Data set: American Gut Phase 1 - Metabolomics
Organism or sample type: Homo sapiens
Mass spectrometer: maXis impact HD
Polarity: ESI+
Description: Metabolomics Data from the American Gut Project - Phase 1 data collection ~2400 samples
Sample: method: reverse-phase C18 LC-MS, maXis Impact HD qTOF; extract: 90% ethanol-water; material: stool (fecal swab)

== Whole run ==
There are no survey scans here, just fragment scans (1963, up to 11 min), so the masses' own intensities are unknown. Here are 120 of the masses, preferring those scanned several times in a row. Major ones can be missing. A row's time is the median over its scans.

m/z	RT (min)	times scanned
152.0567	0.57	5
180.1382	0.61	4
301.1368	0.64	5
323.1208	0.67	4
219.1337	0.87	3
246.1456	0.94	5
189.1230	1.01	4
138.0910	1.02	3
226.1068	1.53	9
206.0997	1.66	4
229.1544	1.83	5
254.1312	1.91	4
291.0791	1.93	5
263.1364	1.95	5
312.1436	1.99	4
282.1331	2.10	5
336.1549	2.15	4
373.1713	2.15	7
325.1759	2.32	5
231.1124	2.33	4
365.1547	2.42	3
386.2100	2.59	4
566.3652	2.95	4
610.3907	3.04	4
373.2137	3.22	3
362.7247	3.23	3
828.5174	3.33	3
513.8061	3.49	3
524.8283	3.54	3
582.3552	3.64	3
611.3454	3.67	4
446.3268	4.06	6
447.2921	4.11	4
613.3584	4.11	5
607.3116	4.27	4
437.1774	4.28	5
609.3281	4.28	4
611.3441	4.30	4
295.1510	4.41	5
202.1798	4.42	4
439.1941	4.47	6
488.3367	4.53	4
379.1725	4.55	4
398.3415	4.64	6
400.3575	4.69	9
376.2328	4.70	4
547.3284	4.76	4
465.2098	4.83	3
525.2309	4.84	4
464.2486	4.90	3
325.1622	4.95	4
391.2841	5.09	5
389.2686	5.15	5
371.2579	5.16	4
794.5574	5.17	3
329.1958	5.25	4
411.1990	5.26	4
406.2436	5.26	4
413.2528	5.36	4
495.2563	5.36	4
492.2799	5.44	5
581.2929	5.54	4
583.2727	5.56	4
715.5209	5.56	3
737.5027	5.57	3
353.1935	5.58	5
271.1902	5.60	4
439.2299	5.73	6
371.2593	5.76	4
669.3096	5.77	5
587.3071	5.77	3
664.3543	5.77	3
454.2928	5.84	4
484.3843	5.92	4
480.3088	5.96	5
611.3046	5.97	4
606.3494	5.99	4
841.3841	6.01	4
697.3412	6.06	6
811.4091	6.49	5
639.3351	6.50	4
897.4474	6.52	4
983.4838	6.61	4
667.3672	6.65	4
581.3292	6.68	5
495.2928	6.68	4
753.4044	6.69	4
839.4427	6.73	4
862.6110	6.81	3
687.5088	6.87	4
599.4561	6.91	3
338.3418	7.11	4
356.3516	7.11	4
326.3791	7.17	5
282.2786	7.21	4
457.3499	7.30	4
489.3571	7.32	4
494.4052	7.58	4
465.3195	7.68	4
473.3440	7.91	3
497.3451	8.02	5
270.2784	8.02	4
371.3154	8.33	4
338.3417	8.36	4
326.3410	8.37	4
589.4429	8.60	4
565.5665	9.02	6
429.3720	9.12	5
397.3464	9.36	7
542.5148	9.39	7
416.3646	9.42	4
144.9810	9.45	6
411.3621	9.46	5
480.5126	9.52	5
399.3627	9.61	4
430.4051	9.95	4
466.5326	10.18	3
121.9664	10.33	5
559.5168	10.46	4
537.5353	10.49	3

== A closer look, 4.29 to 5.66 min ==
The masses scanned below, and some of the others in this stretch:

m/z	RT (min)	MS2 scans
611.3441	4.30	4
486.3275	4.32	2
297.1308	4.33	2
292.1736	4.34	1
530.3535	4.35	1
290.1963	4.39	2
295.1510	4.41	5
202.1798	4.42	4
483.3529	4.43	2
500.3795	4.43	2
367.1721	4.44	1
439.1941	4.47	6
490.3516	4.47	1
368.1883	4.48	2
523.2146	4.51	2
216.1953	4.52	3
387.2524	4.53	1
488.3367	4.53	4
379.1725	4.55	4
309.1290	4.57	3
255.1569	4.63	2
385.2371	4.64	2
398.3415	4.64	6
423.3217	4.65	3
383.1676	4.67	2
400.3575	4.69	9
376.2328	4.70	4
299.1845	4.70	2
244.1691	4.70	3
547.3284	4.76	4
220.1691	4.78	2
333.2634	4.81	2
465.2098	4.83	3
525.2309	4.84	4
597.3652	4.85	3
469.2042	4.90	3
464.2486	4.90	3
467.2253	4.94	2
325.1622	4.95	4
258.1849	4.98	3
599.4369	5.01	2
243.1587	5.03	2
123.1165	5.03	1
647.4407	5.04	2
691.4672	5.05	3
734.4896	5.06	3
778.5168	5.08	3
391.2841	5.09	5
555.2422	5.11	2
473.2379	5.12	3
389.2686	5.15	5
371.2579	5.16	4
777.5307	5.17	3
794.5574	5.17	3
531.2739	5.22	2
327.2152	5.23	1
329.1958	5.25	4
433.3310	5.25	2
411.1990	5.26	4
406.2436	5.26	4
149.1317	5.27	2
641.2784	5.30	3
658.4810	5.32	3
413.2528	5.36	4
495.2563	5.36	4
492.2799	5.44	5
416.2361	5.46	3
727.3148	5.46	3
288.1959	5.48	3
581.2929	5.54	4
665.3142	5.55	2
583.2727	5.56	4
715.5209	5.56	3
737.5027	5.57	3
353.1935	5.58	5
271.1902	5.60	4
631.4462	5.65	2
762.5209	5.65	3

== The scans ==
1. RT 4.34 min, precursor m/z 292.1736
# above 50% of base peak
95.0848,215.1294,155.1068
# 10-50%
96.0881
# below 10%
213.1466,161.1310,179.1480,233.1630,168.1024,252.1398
Tentative composition C13H26NO6+. Another ion of the same compound would help confirm this. Estimated probability 0.76.
Annotated peaks:
95.0848 = C7H11+
155.1068 = C9H15O2+
161.1310 = C12H17+
213.1466 = C12H21O3+

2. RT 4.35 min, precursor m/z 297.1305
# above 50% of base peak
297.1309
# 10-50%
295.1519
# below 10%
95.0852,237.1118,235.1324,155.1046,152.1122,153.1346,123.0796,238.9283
Tentative composition C13H22NaO6+.

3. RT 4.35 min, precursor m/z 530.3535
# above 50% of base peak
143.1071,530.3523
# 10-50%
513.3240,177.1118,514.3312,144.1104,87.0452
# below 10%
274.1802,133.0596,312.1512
Ion C24H52NO11+, likely [M+NH4]+ of C24H48O11; structure open. Estimated probability 0.92. Class: Fatty Acyls. This scan alone may not settle the call.
Annotated peaks:
143.1071 = C8H15O2+
274.1802 = C17H24NO2+
513.3240 = C24H49O11+
530.3523 = precursor
Ranked candidates for C24H48O11 [M+NH4]+:
CCCCCC(=O)OCCOCCOCCOCCOCCOCCOCCOCCOCCO (0.39)
CCC(C)CC(=O)OCCOCCOCCOCCOCCOCCOCCOCCOCCO (in silico) (0.06)
something else (0.55)

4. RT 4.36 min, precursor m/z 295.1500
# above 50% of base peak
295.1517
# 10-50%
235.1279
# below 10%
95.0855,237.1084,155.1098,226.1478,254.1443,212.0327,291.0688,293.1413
Tentative composition C14H24NaO5+. This scan alone may not settle the call.

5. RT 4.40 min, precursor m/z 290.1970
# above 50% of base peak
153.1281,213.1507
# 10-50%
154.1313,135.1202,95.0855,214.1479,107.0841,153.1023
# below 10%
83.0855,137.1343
Tentative composition C14H28NO5+. Another ion of the same compound would help confirm this. Some main peaks are unassigned, so the spectrum may be mixed.

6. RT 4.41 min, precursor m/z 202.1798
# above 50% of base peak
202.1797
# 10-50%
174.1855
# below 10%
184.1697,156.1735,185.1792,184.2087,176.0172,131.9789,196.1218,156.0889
Ion C11H24NO2+, likely [M+H]+ of C11H23NO2; structure open. This scan alone may not settle the call. Estimated probability 0.82.
Annotated peaks:
156.1735 = C10H22N+
174.1855 = C10H24NO+
184.1697 = C11H22NO+
202.1797 = precursor

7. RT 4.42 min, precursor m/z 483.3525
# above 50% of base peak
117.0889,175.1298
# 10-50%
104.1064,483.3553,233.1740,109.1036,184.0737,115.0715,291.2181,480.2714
The ion is C24H51O9+. Some main peaks are unassigned, so the spectrum may be mixed.

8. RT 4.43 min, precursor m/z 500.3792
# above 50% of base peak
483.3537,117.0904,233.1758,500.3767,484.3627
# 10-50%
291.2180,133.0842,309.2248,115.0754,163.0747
Tentative composition C24H54NO9+. Estimated probability 0.65.
Annotated peaks:
115.0754 = C6H11O2+
117.0904 = C6H13O2+
163.0747 = C10H11O2+
233.1758 = C15H23NO+•
309.2248 = C15H33O6+
483.3537 = C24H51O9+
500.3767 = precursor

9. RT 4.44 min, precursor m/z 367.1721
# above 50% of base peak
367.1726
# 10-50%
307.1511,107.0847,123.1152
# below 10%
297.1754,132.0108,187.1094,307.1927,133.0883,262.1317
Tentative composition C17H28NaO7+. This scan alone may not settle the call.

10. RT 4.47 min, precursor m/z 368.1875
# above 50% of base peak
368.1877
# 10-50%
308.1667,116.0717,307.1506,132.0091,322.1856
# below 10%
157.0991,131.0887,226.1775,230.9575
Tentative composition C19H30NO4S+. This scan alone may not settle the call.

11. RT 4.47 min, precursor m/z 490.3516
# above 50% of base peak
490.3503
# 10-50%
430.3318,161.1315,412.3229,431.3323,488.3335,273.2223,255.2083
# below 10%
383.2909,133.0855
The ion is C29H48NO5+.

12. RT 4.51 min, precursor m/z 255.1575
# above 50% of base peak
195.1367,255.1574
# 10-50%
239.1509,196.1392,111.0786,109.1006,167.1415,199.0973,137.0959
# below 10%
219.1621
Tentative composition C12H24NaO4+. Estimated probability 0.64.
Annotated peaks:
109.1006 = C8H13+
111.0786 = C5H12NaO+
137.0959 = C9H13O+
167.1415 = C11H19O+
195.1367 = C12H19O2+
255.1574 = precursor

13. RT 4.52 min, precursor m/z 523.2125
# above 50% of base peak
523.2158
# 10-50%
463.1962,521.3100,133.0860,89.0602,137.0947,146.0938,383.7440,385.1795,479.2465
Tentative composition C24H36NaO11+. This scan alone may not settle the call.

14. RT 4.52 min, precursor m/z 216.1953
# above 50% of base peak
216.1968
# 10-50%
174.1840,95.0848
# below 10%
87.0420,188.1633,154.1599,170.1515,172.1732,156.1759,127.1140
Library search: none. Tentative formulas, best first: C12H26NO2+ 0.21. Losses from the precursor: C2H4 to 188.1633, C2H2O to 174.1840. Small ions: 174.1840 C10H24NO+.

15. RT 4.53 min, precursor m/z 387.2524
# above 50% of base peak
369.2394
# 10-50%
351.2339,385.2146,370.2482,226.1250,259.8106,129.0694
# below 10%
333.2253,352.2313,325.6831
Ion C24H35O4+, likely [M+H]+ of C24H34O4; structure open. Estimated probability 0.82. Class: Steroids and steroid derivatives.
Annotated peaks:
129.0694 = C10H9+
369.2394 = C24H33O3+
370.2482 = C24H34O3+•

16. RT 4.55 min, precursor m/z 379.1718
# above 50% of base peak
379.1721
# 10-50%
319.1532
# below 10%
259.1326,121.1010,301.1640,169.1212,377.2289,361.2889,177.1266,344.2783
Ion C18H28NaO7+, likely [M+Na]+ of C18H28O7; structure open. Estimated probability 0.91. Class: Carboxylic acids and derivatives. This scan alone may not settle the call.
Annotated peaks:
121.1010 = C9H13+
169.1212 = C10H17O2+
177.1266 = C12H17O+
259.1326 = C16H19O3+
301.1640 = C15H25O6+
319.1532 = C18H23O5+
379.1721 = precursor

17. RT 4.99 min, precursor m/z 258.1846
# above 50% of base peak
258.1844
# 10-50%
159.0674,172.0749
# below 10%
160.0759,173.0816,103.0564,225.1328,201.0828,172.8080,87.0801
Ion C17H24NO+, likely [M+H]+ of C17H23NO; structure open. Estimated probability 0.95. Class: Quinolines and derivatives.
Annotated peaks:
87.0801 = C5H11O+
159.0674 = C10H9NO+•
160.0759 = C10H10NO+
172.0749 = C11H10NO+
258.1844 = precursor
Ranked candidates for C17H23NO [M+H]+:
2-n-octyl-4-hydroxyquinoline, CCCCCCCCc1cc(=O)c2ccccc2[nH]1 (0.48)
2-(6-methylheptyl)-1H-quinolin-4-one, CC(C)CCCCCc1cc(=O)c2ccccc2[nH]1 (0.03)
something else (0.49)

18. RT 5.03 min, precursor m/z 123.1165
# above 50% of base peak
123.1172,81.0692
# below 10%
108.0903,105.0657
The ion is C9H15+. Estimated probability 0.99.
Annotated peaks:
81.0692 = C6H9+
123.1172 = precursor

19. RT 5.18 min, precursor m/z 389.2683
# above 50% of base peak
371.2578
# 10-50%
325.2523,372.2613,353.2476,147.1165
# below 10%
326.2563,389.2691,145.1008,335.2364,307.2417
The ion is C24H37O4+. Estimated probability 1.00. Class: Steroids and steroid derivatives.
Annotated peaks:
145.1008 = C11H13+
147.1165 = C11H15+
307.2417 = C23H31+
325.2523 = C23H33O+
335.2364 = C24H31O+
353.2476 = C24H33O2+
371.2578 = C24H35O3+
389.2691 = precursor

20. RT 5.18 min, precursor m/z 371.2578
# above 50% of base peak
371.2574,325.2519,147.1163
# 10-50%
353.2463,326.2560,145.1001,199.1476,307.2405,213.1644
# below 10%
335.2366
The ion is C24H35O3+. Estimated probability 1.00. Class: Steroids and steroid derivatives. May be an in-source fragment.
Annotated peaks:
145.1001 = C11H13+
147.1163 = C11H15+
199.1476 = C15H19+
213.1644 = C16H21+
307.2405 = C23H31+
325.2519 = C23H33O+
335.2366 = C24H31O+
353.2463 = C24H33O2+
371.2574 = precursor

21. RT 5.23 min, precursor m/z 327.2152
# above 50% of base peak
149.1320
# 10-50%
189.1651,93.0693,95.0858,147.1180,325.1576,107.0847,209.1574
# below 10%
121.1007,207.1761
Ion C18H31O5+, likely [M+H]+ of C18H30O5; structure open. Estimated probability 0.94.
Annotated peaks:
93.0693 = C7H9+
95.0858 = C7H11+
107.0847 = C8H11+
121.1007 = C9H13+
149.1320 = C11H17+

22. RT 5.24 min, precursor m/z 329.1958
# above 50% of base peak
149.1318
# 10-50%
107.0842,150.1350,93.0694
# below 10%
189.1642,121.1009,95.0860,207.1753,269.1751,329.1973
Ion C17H29O6+, likely [M+H]+ of C17H28O6; structure open. Estimated probability 0.90. Class: Carboxylic acids and derivatives.
Annotated peaks:
93.0694 = C7H9+
107.0842 = C8H11+
121.1009 = C9H13+
149.1318 = C11H17+
189.1642 = C14H21+
329.1973 = precursor

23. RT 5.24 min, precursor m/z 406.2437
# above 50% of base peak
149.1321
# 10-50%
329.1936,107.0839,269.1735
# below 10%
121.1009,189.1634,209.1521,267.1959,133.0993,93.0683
Ion C19H36NO8+, likely [M+NH4]+ of C19H32O8; structure open. Estimated probability 0.95. Class: Carboxylic acids and derivatives.
Annotated peaks:
121.1009 = C9H13+
149.1321 = C11H17+
189.1634 = C14H21+
209.1521 = C13H21O2+
267.1959 = C16H27O3+
269.1735 = C15H25O4+
329.1936 = C17H29O6+

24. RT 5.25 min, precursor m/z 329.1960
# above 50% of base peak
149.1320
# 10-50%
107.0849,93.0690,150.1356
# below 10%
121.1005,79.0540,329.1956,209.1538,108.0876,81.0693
Ion C17H29O6+, likely [M+H]+ of C17H28O6; structure open. Estimated probability 0.90. Class: Carboxylic acids and derivatives.
Annotated peaks:
93.0690 = C7H9+
107.0849 = C8H11+
121.1005 = C9H13+
149.1320 = C11H17+
329.1956 = precursor

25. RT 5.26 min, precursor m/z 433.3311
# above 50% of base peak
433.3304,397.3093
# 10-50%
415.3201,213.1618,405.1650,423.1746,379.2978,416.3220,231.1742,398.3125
The ion is C27H45O4+. Estimated probability 1.00. Class: Steroids and steroid derivatives.
Annotated peaks:
213.1618 = C16H21+
231.1742 = C16H23O+
379.2978 = C27H39O+
397.3093 = C27H41O2+
415.3201 = C27H43O3+

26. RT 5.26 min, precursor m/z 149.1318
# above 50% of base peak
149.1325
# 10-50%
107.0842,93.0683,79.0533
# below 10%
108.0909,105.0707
The ion is C11H17+. May be an in-source fragment. Estimated probability 0.94.
Annotated peaks:
79.0533 = C6H7+
107.0842 = C8H11+
149.1325 = precursor

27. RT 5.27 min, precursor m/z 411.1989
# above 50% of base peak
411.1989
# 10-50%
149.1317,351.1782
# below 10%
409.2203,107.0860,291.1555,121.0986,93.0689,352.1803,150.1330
Comes out with scan 23, and together they fit one molecule, C19H32O8, as [M+NH4]+ there and [M+Na]+ here. So this ion is probably C19H32NaO8+.
Annotated peaks:
93.0689 = C7H9+
107.0860 = C8H11+
149.1317 = C11H17+
291.1555 = C15H24NaO4+
411.1989 = precursor

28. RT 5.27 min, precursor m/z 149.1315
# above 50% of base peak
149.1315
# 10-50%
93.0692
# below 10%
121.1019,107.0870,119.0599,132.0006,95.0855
The ion is C11H17+. May be an in-source fragment.

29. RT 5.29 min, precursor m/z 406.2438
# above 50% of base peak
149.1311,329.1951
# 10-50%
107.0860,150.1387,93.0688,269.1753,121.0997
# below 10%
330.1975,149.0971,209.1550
Ion C19H36NO8+, likely [M+NH4]+ of C19H32O8; structure open. Estimated probability 0.96. Class: Carboxylic acids and derivatives.
Annotated peaks:
93.0688 = C7H9+
107.0860 = C8H11+
149.1311 = C11H17+
269.1753 = C15H25O4+
329.1951 = C17H29O6+

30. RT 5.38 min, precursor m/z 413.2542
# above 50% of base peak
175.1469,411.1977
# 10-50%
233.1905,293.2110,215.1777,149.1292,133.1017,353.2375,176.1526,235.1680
The ion is C22H37O7+. Estimated probability 0.94.
Annotated peaks:
133.1017 = C10H13+
175.1469 = C13H19+
215.1777 = C16H23+
233.1905 = C16H25O+
235.1680 = C15H23O2+
293.2110 = C18H29O3+

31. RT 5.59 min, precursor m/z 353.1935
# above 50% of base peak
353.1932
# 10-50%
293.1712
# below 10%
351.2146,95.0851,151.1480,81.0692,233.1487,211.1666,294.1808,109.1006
Ion C17H30NaO6+, likely [M+Na]+ of C17H30O6; structure open. Estimated probability 0.97.
Annotated peaks:
81.0692 = C6H9+
95.0851 = C7H11+
109.1006 = C8H13+
151.1480 = C11H19+
211.1666 = C11H24NaO2+
293.1712 = C15H26NaO4+
353.1932 = precursor
Ranked candidates for C17H30O6 [M+Na]+:
(3,7-diacetyloxy-2,8-dimethylnonan-5-yl) acetate, CC(=O)OC(CC(OC(C)=O)C(C)C)CC(OC(C)=O)C(C)C (0.11)
2,2-bis(acetyloxymethyl)nonyl acetate, CCCCCCCC(COC(C)=O)(COC(C)=O)COC(C)=O (0.11)
something else (0.78)

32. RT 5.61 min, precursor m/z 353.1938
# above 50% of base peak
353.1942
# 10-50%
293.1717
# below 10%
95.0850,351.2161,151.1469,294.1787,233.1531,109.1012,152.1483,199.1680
Ion C17H30NaO6+, likely [M+Na]+ of C17H30O6; structure open. Estimated probability 0.96.
Annotated peaks:
95.0850 = C7H11+
109.1012 = C8H13+
151.1469 = C11H19+
199.1680 = C12H23O2+
233.1531 = C15H21O2+
293.1717 = C15H26NaO4+
353.1942 = precursor
Ranked candidates for C17H30O6 [M+Na]+:
(3,7-diacetyloxy-2,8-dimethylnonan-5-yl) acetate, CC(=O)OC(CC(OC(C)=O)C(C)C)CC(OC(C)=O)C(C)C (0.11)
2,2-bis(acetyloxymethyl)nonyl acetate, CCCCCCCC(COC(C)=O)(COC(C)=O)COC(C)=O (0.11)
something else (0.78)

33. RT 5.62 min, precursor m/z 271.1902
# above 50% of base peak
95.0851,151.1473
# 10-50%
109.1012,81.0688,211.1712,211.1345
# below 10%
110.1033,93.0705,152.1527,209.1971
Ion C15H27O4+, likely [M+H]+ of C15H26O4; structure open. Estimated probability 0.91.
Annotated peaks:
81.0688 = C6H9+
93.0705 = C7H9+
95.0851 = C7H11+
109.1012 = C8H13+
151.1473 = C11H19+
Ranked candidates for C15H26O4 [M+H]+:
[(Z)-2-acetyloxyundec-5-enyl] acetate, CCCCCC=CCCC(COC(C)=O)OC(C)=O (0.08)
CC(=O)OCCC1C(C)(C)CCCC1(C)OC(C)=O (0.04)
CCCCCC=CCC(CCOC(C)=O)OC(C)=O (in silico) (0.03)
something else (0.85)

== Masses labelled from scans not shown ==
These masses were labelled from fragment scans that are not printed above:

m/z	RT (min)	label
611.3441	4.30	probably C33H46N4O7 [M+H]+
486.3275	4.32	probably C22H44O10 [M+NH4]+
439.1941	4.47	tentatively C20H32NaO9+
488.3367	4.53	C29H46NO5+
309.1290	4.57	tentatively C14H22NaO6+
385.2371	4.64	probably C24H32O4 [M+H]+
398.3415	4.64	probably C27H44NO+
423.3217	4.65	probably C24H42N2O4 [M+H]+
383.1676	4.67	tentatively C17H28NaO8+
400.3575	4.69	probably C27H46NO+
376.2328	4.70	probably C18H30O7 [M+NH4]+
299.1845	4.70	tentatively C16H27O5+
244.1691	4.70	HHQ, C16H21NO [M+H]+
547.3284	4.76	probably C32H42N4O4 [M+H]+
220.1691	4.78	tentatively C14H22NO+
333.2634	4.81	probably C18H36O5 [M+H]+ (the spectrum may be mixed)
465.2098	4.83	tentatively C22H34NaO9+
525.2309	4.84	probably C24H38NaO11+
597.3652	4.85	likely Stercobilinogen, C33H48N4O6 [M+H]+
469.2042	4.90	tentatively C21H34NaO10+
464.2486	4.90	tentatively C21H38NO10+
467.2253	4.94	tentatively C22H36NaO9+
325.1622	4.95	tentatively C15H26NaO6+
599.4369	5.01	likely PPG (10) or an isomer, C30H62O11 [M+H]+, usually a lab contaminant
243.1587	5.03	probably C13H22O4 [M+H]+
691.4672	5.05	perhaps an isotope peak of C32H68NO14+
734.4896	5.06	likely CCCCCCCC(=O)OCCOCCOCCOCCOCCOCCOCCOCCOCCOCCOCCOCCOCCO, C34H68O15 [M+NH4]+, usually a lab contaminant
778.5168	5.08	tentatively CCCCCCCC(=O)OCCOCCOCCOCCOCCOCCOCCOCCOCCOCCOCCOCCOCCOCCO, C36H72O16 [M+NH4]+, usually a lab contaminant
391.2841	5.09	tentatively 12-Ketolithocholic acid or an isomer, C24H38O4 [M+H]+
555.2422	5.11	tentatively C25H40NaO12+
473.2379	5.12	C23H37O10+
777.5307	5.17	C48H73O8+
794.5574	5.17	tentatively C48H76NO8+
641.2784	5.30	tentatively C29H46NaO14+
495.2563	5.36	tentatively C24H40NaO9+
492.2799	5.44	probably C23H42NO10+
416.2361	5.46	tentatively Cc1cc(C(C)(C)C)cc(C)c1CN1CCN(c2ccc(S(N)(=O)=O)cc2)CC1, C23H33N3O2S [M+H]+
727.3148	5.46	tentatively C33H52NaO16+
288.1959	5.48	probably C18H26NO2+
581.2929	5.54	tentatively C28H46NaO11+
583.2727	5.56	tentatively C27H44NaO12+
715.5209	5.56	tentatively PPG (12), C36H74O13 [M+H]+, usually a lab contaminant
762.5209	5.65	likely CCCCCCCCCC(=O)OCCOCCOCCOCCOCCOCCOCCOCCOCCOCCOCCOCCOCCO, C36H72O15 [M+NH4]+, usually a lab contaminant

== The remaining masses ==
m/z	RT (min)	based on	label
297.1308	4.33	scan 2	tentatively C13H22NaO6+
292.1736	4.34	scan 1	tentatively C13H26NO6+
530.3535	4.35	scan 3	probably C24H48O11 [M+NH4]+
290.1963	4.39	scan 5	tentatively C14H28NO5+ (the spectrum may be mixed)
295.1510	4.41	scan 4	tentatively C14H24NaO5+
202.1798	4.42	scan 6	probably C11H23NO2 [M+H]+
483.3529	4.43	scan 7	probably C24H51O9+ (the spectrum may be mixed)
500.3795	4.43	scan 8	tentatively C24H54NO9+
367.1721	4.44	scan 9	tentatively C17H28NaO7+
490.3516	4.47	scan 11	probably C29H48NO5+
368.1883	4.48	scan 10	tentatively C19H30NO4S+
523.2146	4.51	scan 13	tentatively C24H36NaO11+
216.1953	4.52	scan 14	unassigned
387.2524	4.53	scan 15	probably C24H34O4 [M+H]+
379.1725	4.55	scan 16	probably C18H28O7 [M+Na]+
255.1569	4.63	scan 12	tentatively C12H24NaO4+
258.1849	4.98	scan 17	probably C17H23NO [M+H]+
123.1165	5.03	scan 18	C9H15+
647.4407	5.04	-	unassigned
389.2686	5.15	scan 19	C24H37O4+
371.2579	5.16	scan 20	C24H35O3+
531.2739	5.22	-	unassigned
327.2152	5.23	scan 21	probably C18H30O5 [M+H]+
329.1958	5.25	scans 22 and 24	probably C17H28O6 [M+H]+
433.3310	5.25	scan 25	C27H45O4+
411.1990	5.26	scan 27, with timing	probably [M+Na]+ of the molecule that gives 406.2436 (C19H32O8)
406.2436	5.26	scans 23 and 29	probably C19H32O8 [M+NH4]+
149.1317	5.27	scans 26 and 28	probably C11H17+
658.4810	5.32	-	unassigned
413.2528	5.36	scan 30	C22H37O7+
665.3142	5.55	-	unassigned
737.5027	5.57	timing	probably [M+Na]+ of the molecule that gives 715.5209 (tentatively PPG (12)), usually a lab contaminant
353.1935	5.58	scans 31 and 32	probably C17H30O6 [M+Na]+
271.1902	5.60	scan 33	probably C15H26O4 [M+H]+
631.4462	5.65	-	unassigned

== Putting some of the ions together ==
- At 5.26 min, 2 masses probably come from one molecule, C19H32O8: 406.2436 [M+NH4]+ and 411.1990 [M+Na]+.
- At 5.56 min, 2 masses probably come from one molecule, tentatively PPG (12) (C36H74O13), usually a lab contaminant: 715.5209 [M+H]+ and 737.5027 [M+Na]+.